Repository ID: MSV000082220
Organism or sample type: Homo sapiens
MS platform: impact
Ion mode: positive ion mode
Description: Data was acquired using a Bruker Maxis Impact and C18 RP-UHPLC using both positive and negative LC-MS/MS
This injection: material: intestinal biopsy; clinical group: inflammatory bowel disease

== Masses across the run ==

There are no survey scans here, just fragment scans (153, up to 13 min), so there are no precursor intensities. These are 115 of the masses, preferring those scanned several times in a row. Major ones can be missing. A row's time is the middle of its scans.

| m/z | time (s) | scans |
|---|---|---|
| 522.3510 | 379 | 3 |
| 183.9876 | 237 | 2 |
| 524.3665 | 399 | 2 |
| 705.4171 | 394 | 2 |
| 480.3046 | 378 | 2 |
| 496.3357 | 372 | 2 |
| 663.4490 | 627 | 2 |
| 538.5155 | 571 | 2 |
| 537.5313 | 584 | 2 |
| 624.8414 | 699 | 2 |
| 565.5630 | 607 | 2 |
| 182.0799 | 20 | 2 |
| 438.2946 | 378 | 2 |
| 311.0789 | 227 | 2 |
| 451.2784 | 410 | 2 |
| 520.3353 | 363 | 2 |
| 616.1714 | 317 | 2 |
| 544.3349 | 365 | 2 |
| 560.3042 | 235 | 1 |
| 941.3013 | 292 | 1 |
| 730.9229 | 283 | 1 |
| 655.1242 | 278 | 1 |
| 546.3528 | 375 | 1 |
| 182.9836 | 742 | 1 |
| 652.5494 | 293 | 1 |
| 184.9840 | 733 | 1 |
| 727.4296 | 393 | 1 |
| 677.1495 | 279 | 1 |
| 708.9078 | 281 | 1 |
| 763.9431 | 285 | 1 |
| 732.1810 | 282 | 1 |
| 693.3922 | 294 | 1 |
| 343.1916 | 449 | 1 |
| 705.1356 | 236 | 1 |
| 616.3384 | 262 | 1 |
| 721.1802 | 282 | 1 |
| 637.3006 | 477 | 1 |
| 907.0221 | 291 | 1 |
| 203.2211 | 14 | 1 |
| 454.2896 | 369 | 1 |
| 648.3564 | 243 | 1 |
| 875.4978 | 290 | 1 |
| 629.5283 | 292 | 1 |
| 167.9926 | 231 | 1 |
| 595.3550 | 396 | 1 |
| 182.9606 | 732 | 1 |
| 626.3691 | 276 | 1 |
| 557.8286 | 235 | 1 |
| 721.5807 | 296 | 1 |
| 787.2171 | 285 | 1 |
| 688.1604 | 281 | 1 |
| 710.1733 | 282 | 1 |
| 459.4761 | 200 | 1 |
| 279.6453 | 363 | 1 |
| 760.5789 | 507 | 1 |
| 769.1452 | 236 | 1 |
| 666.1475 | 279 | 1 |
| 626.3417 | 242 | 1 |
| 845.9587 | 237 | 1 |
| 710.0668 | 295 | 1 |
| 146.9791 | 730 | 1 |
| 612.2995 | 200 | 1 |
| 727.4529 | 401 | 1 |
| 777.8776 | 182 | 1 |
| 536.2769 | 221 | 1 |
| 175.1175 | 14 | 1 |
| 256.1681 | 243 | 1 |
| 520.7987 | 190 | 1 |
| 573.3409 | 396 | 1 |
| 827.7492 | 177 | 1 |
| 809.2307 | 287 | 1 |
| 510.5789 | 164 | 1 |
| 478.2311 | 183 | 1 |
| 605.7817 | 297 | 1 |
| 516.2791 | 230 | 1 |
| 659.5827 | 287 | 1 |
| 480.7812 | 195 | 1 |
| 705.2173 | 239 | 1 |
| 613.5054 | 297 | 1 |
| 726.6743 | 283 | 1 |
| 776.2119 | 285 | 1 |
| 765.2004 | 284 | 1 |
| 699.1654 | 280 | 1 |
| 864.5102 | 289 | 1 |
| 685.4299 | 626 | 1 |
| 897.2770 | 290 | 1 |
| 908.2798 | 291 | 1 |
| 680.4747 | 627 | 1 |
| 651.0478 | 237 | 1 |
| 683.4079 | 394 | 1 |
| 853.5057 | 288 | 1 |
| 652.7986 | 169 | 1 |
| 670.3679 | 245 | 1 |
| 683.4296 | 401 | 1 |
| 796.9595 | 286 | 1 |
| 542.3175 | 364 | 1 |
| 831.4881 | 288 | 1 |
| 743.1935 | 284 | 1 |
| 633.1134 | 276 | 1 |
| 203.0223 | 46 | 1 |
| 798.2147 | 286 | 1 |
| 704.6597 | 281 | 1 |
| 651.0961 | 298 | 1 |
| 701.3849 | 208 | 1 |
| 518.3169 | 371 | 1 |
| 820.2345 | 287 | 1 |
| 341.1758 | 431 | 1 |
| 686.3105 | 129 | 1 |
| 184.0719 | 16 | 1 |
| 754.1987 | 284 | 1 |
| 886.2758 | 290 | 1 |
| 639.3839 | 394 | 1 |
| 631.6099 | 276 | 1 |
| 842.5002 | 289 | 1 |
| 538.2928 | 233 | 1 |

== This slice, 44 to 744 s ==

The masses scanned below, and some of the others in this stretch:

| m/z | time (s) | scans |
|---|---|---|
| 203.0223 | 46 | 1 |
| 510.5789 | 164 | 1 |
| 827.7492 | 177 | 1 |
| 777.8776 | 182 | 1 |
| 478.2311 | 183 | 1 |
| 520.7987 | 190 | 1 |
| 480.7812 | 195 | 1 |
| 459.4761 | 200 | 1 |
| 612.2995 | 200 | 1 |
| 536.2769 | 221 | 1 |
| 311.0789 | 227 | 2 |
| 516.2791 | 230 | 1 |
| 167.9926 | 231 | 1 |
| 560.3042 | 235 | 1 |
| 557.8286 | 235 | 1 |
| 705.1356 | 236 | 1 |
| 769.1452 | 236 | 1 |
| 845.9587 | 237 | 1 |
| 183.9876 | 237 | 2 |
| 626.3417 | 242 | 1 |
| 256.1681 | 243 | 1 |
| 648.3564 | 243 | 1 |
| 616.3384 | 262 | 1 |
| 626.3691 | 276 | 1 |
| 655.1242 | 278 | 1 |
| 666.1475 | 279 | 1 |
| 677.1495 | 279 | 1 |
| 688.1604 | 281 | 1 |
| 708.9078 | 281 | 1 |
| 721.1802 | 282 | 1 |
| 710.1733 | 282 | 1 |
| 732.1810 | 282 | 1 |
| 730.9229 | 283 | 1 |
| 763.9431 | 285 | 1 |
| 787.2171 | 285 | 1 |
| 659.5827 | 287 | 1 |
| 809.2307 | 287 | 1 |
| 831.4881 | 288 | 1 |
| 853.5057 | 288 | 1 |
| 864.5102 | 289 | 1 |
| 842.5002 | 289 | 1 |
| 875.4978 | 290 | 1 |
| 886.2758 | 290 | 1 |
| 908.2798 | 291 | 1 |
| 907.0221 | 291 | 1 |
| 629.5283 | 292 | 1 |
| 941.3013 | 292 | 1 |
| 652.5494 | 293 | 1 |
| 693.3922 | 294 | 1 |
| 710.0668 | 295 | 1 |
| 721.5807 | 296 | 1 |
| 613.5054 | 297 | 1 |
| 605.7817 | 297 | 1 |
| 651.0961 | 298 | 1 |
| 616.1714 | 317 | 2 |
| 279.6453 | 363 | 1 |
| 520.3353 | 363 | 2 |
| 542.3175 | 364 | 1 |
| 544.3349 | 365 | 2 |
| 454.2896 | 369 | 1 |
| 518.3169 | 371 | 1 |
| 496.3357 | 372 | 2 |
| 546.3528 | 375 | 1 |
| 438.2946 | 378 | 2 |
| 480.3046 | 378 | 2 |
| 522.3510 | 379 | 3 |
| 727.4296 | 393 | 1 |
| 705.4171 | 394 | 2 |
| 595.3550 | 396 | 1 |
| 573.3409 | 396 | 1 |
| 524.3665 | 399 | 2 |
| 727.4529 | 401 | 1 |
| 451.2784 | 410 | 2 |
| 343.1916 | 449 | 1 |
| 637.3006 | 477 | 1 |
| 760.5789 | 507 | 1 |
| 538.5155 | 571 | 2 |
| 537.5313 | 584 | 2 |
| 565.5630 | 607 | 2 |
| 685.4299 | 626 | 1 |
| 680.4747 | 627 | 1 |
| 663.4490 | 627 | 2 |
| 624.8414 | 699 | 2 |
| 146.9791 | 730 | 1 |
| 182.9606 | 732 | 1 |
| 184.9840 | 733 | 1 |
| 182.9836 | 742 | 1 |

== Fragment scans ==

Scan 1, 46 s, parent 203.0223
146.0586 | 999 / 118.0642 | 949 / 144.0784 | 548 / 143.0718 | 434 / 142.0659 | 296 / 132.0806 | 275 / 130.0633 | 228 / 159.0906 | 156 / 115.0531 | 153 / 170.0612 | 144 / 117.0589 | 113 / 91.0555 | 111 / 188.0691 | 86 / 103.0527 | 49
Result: Unknown.

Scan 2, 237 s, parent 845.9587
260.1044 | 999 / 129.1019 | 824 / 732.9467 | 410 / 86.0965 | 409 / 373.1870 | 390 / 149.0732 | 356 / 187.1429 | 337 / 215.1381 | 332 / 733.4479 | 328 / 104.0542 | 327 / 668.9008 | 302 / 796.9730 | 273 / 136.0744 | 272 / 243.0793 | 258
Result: Fragments with one fitting formula: 129.1019 C6H13N2O+, 86.0965 C5H12N+. Commonly read as 86.0965 (leucine or isoleucine immonium), though other structures fit.

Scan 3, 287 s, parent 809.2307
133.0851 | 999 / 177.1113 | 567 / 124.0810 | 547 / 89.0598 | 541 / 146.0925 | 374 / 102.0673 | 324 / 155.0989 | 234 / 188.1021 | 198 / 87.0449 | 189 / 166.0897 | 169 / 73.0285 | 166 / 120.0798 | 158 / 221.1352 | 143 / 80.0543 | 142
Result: Fragments with one fitting formula: 133.0851 C6H13O3+, 120.0798 C8H10N+, 89.0598 C4H9O2+, 73.0285 C3H5O2+. Commonly read as 133.0851 (polyethylene glycol unit), 120.0798 (phenylalanine immonium), 89.0598 (polyethylene glycol unit), though other structures fit.

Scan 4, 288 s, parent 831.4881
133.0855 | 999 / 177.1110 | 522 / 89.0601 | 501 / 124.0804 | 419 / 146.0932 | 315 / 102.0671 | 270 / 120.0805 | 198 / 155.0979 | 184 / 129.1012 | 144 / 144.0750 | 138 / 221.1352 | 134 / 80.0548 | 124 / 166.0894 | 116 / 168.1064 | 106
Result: Fragments with one fitting formula: 133.0855 C6H13O3+, 129.1012 C6H13N2O+, 120.0805 C8H10N+. Commonly read as 133.0855 (polyethylene glycol unit), 120.0805 (phenylalanine immonium), though other structures fit.

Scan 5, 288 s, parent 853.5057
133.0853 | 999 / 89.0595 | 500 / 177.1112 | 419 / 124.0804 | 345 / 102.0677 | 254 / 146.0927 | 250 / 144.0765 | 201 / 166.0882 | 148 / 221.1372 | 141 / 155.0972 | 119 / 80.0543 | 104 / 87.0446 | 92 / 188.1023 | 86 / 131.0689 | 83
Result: Fragments with one fitting formula: 144.0765 C5H10N3O2+, 133.0853 C6H13O3+, 89.0595 C4H9O2+. Commonly read as 133.0853 (polyethylene glycol unit), 89.0595 (polyethylene glycol unit), though other structures fit.

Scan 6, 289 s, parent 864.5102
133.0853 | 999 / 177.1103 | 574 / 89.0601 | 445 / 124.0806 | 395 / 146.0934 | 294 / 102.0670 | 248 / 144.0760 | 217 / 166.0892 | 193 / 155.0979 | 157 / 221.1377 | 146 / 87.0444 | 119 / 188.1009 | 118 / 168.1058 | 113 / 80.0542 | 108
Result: Fragments with one fitting formula: 144.0760 C5H10N3O2+, 133.0853 C6H13O3+. Commonly read as 133.0853 (polyethylene glycol unit), though other structures fit.

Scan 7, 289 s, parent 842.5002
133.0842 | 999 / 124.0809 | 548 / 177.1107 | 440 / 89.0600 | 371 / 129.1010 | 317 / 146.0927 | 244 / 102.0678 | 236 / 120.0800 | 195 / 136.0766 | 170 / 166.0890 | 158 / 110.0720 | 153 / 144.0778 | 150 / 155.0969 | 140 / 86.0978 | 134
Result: Fragments with one fitting formula: 120.0800 C8H10N+. Commonly read as 120.0800 (phenylalanine immonium), though other structures fit.

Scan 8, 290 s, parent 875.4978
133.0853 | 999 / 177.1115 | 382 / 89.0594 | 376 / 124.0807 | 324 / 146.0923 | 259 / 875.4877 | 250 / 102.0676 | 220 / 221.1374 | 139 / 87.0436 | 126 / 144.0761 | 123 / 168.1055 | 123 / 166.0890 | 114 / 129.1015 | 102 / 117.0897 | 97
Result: Fragments with one fitting formula: 146.0923 C5H12N3O2+, 144.0761 C5H10N3O2+, 133.0853 C6H13O3+, 89.0594 C4H9O2+, 87.0436 C4H7O2+. Commonly read as 133.0853 (polyethylene glycol unit), 89.0594 (polyethylene glycol unit), though other structures fit.

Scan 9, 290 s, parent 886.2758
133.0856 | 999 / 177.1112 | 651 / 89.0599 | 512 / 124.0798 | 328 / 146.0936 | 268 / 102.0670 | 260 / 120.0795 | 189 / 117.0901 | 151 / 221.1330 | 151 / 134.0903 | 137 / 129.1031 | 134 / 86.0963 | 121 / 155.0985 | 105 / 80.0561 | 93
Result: Fragments with one fitting formula: 133.0856 C6H13O3+, 117.0901 C6H13O2+, 89.0599 C4H9O2+, 86.0963 C5H12N+. Commonly read as 133.0856 (polyethylene glycol unit), 89.0599 (polyethylene glycol unit), though other structures fit.

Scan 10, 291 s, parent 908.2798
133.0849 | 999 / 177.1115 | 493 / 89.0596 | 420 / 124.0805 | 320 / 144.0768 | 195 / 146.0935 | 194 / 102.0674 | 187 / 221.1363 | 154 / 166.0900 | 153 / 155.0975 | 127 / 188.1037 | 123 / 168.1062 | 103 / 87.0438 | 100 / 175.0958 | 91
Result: Fragments with one fitting formula: 133.0849 C6H13O3+, 89.0596 C4H9O2+, 87.0438 C4H7O2+. Commonly read as 133.0849 (polyethylene glycol unit), 89.0596 (polyethylene glycol unit), though other structures fit.

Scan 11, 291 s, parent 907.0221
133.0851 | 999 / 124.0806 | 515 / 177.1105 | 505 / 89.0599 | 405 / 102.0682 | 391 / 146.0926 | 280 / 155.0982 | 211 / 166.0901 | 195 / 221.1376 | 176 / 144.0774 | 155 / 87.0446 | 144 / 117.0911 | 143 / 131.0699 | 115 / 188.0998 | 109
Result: Fragments with one fitting formula: 133.0851 C6H13O3+, 131.0699 C6H11O3+. Commonly read as 133.0851 (polyethylene glycol unit), though other structures fit.

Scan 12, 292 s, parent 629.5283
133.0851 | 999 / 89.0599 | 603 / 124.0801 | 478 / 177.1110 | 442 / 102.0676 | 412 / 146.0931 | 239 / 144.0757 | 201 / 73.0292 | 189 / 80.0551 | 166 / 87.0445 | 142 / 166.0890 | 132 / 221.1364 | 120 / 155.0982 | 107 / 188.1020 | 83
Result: Fragments with one fitting formula: 144.0757 C5H10N3O2+, 133.0851 C6H13O3+. Commonly read as 133.0851 (polyethylene glycol unit), though other structures fit.

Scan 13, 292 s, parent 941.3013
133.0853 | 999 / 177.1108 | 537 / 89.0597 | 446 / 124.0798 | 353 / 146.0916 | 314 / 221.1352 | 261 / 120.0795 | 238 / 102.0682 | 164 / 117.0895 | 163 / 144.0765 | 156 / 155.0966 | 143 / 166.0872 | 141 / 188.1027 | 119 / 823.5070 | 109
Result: Fragments with one fitting formula: 146.0916 C5H12N3O2+, 144.0765 C5H10N3O2+, 133.0853 C6H13O3+, 89.0597 C4H9O2+. Commonly read as 133.0853 (polyethylene glycol unit), 89.0597 (polyethylene glycol unit), though other structures fit.

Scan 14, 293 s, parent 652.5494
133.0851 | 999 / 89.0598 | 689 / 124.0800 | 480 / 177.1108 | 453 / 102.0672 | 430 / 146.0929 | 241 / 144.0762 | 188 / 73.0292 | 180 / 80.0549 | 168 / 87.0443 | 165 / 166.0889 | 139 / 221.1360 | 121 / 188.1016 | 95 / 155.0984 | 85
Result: Fragments with one fitting formula: 144.0762 C5H10N3O2+, 133.0851 C6H13O3+, 89.0598 C4H9O2+. Commonly read as 133.0851 (polyethylene glycol unit), 89.0598 (polyethylene glycol unit), though other structures fit.

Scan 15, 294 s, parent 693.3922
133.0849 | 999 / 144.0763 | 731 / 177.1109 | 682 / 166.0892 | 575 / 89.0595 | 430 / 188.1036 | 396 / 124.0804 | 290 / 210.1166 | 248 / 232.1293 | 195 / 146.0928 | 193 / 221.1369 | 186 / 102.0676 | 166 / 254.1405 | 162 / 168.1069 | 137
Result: Fragments with one fitting formula: 144.0763 C5H10N3O2+, 133.0849 C6H13O3+, 89.0595 C4H9O2+. Commonly read as 133.0849 (polyethylene glycol unit), 89.0595 (polyethylene glycol unit), though other structures fit.

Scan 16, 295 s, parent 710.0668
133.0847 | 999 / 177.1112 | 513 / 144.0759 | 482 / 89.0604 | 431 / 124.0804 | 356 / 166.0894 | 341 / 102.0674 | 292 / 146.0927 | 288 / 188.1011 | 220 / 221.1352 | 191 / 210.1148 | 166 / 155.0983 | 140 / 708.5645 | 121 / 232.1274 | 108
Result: Fragments with one fitting formula: 144.0759 C5H10N3O2+.

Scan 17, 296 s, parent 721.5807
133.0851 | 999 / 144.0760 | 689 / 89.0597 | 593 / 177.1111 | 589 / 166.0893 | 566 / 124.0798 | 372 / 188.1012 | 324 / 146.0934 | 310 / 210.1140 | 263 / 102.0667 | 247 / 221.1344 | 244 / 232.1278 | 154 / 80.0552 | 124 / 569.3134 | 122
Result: Fragments with one fitting formula: 144.0760 C5H10N3O2+, 133.0851 C6H13O3+, 89.0597 C4H9O2+. Commonly read as 133.0851 (polyethylene glycol unit), 89.0597 (polyethylene glycol unit), though other structures fit.

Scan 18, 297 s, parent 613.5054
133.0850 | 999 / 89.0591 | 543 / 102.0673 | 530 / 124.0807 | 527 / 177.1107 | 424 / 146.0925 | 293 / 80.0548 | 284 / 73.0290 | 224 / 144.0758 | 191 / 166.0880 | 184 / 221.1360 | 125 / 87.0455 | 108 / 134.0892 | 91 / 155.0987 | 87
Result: Fragments with one fitting formula: 144.0758 C5H10N3O2+, 133.0850 C6H13O3+, 89.0591 C4H9O2+. Commonly read as 133.0850 (polyethylene glycol unit), 89.0591 (polyethylene glycol unit), though other structures fit.

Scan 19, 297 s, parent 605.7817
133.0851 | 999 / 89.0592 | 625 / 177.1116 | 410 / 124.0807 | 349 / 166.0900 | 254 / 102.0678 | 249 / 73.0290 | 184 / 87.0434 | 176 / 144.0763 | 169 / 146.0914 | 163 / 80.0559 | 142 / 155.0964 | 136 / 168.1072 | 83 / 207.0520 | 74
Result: Fragments with one fitting formula: 146.0914 C5H12N3O2+, 144.0763 C5H10N3O2+, 133.0851 C6H13O3+, 89.0592 C4H9O2+, 87.0434 C4H7O2+. Commonly read as 133.0851 (polyethylene glycol unit), 89.0592 (polyethylene glycol unit), though other structures fit.

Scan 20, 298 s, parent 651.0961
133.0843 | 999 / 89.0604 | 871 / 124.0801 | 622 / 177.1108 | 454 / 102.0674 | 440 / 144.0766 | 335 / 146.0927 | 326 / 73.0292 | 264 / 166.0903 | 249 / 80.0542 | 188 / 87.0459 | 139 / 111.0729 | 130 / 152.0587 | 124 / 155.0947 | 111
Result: Fragments with one fitting formula: 144.0766 C5H10N3O2+.

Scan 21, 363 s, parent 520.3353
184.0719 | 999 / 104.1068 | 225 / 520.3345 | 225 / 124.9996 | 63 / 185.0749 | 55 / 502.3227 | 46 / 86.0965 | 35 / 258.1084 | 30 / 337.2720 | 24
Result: Level 3: LPC 18:2 | C26H50NO7P | [M+H]+.

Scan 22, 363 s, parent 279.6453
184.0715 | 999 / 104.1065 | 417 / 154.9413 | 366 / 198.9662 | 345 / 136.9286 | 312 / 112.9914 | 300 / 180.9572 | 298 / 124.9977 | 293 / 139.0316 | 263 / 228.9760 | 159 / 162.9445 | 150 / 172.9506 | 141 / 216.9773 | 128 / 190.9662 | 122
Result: Not annotated.

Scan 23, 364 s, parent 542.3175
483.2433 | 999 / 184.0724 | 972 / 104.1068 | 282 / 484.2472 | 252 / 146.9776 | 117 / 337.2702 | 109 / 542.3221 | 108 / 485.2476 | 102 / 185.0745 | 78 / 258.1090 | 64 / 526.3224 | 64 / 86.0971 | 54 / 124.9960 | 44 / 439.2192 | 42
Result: Appears at about the same time as scan 21, and the two masses fit one molecule, C26H50NO7P, as [M+H]+ there and [M+Na]+ here. The ion is then C26H50NNaO7P+.

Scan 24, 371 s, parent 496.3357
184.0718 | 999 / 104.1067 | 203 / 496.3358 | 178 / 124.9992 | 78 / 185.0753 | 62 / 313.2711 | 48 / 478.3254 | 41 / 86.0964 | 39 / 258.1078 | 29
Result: LPC 16:0, C24H50NO7P, [M+H]+; lysophosphatidylcholine by its class-specific fragments.

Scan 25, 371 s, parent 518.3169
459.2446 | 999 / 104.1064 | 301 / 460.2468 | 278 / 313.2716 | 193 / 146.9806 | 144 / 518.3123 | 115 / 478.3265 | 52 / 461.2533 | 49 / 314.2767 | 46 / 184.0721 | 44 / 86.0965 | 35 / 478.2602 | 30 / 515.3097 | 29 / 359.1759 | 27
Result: Appears at about the same time as scan 24, and together they fit one molecule, C24H50NO7P, as [M+H]+ there and [M+Na]+ here. The ion is then C24H50NNaO7P+.

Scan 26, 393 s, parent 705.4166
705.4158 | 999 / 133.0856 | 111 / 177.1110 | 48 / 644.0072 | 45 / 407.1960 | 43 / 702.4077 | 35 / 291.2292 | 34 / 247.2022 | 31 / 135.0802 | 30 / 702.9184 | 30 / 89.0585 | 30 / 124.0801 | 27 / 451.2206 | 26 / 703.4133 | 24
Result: Fragments with one fitting formula: 135.0802 C9H11O+, 133.0856 C6H13O3+. Commonly read as 133.0856 (polyethylene glycol unit), though other structures fit.

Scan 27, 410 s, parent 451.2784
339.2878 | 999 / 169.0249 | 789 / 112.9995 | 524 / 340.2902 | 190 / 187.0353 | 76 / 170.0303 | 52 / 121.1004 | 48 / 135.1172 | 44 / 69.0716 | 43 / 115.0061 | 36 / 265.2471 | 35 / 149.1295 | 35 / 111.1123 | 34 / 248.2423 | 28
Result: [M+H]+ of C22H43O7P; a weak lead is CCCCCCCCC=CCCCCCCCC(=O)OCC(O)COP(=O)(O)OC or something close to it. (p = 0.61) Likely class: Glycerophospholipids.

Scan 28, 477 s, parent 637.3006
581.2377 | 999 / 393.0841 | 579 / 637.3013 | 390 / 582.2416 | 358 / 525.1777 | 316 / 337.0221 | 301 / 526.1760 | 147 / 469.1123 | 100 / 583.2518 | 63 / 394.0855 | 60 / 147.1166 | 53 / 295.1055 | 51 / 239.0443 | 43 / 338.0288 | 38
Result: Best ion formula, uncertain: C33H51O8P2+.

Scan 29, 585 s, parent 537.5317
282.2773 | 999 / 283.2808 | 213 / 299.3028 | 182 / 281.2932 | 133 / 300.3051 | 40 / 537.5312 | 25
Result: [M+H]+ of C34H68N2O2; a weak lead is N-[2-(hexadecanoylamino)ethyl]hexadecanamide, CCCCCCCCCCCCCCCC(=O)NCCNC(=O)CCCCCCCCCCCCCCC or something close to it. (p = 0.68)

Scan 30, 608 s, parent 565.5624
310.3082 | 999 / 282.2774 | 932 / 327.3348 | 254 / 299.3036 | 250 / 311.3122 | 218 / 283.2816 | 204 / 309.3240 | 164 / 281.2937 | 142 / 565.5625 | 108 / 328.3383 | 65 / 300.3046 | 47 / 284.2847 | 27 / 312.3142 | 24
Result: [M+H]+ of C36H72N2O2; probably N-[2-(hexadecanoylamino)ethyl]octadecanamide, CCCCCCCCCCCCCCCCCC(=O)NCCNC(=O)CCCCCCCCCCCCCCC or a near isomer. (p = 0.73) Likely class: Fatty Acyls.

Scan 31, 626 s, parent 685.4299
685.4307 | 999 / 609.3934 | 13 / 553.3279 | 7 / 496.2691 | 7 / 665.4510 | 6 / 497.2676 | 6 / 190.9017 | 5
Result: Best ion formula, uncertain: C42H63NaO4P+. This ion alone may not settle the call.

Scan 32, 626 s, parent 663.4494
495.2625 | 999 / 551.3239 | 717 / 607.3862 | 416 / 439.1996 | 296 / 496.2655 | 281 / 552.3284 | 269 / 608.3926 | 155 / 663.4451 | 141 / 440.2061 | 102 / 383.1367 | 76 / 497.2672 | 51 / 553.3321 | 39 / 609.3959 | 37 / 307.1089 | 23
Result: Putatively Tris(2,4-di-tert-butylphenyl)phosphate (C42H63O4P, [M+H]+): CC(C)(C)c1ccc(OP(=O)(Oc2ccc(C(C)(C)C)cc2C(C)(C)C)Oc2ccc(C(C)(C)C)cc2C(C)(C)C)c(C(C)(C)C)c1

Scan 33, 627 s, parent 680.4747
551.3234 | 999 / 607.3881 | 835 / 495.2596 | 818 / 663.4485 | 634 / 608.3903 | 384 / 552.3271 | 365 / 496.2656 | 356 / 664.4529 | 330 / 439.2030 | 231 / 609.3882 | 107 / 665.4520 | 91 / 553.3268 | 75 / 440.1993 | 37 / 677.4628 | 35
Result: Appears at about the same time as scan 32, and the two masses fit one molecule, C42H63O4P, as [M+H]+ there and [M+NH4]+ here. So this ion is probably C42H67NO4P+.

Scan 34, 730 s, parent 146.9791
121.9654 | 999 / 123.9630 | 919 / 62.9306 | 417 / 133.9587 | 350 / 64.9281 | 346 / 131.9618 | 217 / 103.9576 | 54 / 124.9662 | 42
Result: Likely inorganic or metal-containing ion. (p = 0.80)

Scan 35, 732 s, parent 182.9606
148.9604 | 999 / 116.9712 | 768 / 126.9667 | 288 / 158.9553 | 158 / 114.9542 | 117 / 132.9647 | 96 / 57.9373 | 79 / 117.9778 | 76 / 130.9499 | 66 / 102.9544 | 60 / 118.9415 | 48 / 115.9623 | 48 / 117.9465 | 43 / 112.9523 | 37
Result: Likely inorganic or metal-containing ion. (p = 0.80)

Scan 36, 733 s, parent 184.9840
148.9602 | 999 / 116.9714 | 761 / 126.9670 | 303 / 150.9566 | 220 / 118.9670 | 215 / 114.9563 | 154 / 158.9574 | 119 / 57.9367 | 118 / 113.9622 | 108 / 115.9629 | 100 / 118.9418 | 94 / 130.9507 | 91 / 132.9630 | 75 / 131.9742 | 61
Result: Likely inorganic or metal-containing ion. (p = 0.80)

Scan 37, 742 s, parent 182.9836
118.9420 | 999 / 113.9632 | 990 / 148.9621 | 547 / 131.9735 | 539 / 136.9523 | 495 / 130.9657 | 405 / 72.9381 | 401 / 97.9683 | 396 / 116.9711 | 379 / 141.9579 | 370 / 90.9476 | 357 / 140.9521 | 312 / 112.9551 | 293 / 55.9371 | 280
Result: Likely inorganic or metal-containing ion. (p = 0.80)

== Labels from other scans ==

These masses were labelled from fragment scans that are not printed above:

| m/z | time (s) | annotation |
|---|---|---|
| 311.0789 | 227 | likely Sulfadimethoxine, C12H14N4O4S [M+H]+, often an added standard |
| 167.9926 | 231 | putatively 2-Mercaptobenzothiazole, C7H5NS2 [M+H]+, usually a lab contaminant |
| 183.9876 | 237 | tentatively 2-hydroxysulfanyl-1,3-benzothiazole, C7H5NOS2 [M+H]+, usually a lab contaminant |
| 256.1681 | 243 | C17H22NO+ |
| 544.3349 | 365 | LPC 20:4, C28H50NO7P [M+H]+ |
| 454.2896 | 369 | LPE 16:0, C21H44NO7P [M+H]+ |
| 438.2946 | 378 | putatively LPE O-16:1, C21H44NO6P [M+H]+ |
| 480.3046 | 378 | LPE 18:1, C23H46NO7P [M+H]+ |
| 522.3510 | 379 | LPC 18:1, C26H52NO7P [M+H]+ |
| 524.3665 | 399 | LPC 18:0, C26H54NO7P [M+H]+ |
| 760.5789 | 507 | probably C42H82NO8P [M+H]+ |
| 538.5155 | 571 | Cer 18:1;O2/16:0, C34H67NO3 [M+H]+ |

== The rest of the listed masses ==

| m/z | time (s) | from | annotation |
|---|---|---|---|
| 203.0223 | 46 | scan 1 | unlabelled |
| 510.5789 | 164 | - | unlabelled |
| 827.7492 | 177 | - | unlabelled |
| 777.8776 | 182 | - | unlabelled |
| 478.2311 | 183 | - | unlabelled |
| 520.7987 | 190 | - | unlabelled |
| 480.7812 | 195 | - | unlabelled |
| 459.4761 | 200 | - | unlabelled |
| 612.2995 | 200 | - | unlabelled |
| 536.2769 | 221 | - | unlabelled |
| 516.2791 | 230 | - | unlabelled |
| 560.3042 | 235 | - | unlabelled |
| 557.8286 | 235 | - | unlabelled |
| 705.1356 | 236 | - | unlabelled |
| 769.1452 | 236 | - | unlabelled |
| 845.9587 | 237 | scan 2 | unlabelled |
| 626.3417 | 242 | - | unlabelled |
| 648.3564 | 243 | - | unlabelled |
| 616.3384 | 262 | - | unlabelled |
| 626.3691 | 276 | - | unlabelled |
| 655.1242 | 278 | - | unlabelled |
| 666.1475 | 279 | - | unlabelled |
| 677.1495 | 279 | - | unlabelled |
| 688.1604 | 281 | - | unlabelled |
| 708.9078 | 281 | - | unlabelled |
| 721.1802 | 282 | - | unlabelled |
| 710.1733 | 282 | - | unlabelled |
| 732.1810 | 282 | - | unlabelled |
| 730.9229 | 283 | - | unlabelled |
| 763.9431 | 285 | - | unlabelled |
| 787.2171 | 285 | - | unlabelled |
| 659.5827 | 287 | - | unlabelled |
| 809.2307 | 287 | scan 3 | unlabelled |
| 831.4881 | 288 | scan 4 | unlabelled |
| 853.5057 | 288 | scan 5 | unlabelled |
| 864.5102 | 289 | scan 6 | unlabelled |
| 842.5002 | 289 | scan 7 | unlabelled |
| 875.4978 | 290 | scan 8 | unlabelled |
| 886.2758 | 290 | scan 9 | unlabelled |
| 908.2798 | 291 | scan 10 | unlabelled |
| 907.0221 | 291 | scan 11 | unlabelled |
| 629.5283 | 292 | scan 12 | unlabelled |
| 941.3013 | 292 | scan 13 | unlabelled |
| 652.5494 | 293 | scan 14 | unlabelled |
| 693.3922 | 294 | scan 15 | unlabelled |
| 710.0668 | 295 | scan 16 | unlabelled |
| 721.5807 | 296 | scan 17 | unlabelled |
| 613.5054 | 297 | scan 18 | unlabelled |
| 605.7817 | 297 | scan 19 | unlabelled |
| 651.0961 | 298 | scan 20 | unlabelled |
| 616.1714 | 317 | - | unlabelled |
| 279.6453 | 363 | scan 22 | unlabelled |
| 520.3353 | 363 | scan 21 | LPC 18:2, C26H50NO7P [M+H]+ |
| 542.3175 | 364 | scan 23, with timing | probably [M+Na]+ of the molecule that gives 520.3353 (LPC 18:2) |
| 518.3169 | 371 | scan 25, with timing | probably [M+Na]+ of the molecule that gives 496.3357 (LPC 16:0) |
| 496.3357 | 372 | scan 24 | LPC 16:0, C24H50NO7P [M+H]+ |
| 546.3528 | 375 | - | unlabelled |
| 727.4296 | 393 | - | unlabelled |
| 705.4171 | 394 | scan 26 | unlabelled |
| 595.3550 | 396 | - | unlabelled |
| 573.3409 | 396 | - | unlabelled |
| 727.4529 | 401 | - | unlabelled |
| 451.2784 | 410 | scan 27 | tentatively CCCCCCCCC=CCCCCCCCC(=O)OCC(O)COP(=O)(O)OC or an isomer, C22H43O7P [M+H]+ |
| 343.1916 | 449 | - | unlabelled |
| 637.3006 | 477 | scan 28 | tentatively C33H51O8P2+ |
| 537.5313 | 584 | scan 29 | tentatively N-[2-(hexadecanoylamino)ethyl]hexadecanamide or an isomer, C34H68N2O2 [M+H]+, usually a lab contaminant |
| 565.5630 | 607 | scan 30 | likely N-[2-(hexadecanoylamino)ethyl]octadecanamide or an isomer, C36H72N2O2 [M+H]+, usually a lab contaminant |
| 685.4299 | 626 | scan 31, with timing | probably [M+Na]+ of the molecule that gives 663.4490 (putatively Tris(2,4-di-tert-butylphenyl)phosphate), usually a lab contaminant |
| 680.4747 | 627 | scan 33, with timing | probably [M+NH4]+ of the molecule that gives 663.4490 (putatively Tris(2,4-di-tert-butylphenyl)phosphate), usually a lab contaminant |
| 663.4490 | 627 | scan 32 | putatively Tris(2,4-di-tert-butylphenyl)phosphate, C42H63O4P [M+H]+, usually a lab contaminant |
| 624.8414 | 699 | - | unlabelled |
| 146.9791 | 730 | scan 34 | probably an inorganic or metal-containing ion |
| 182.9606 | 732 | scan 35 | probably an inorganic or metal-containing ion |
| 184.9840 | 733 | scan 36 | probably an inorganic or metal-containing ion |
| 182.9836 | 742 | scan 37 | probably an inorganic or metal-containing ion |

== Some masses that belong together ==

- At 363 s, 2 masses probably come from one molecule, LPC 18:2 (C26H50NO7P): 520.3353 [M+H]+ and 542.3175 [M+Na]+.
- At 372 s, 2 masses probably come from one molecule, LPC 16:0 (C24H50NO7P): 496.3357 [M+H]+ and 518.3169 [M+Na]+.
- At 627 s, 3 masses probably come from one molecule, putatively Tris(2,4-di-tert-butylphenyl)phosphate (C42H63O4P), usually a lab contaminant: 663.4490 [M+H]+, 685.4299 [M+Na]+ and 680.4747 [M+NH4]+.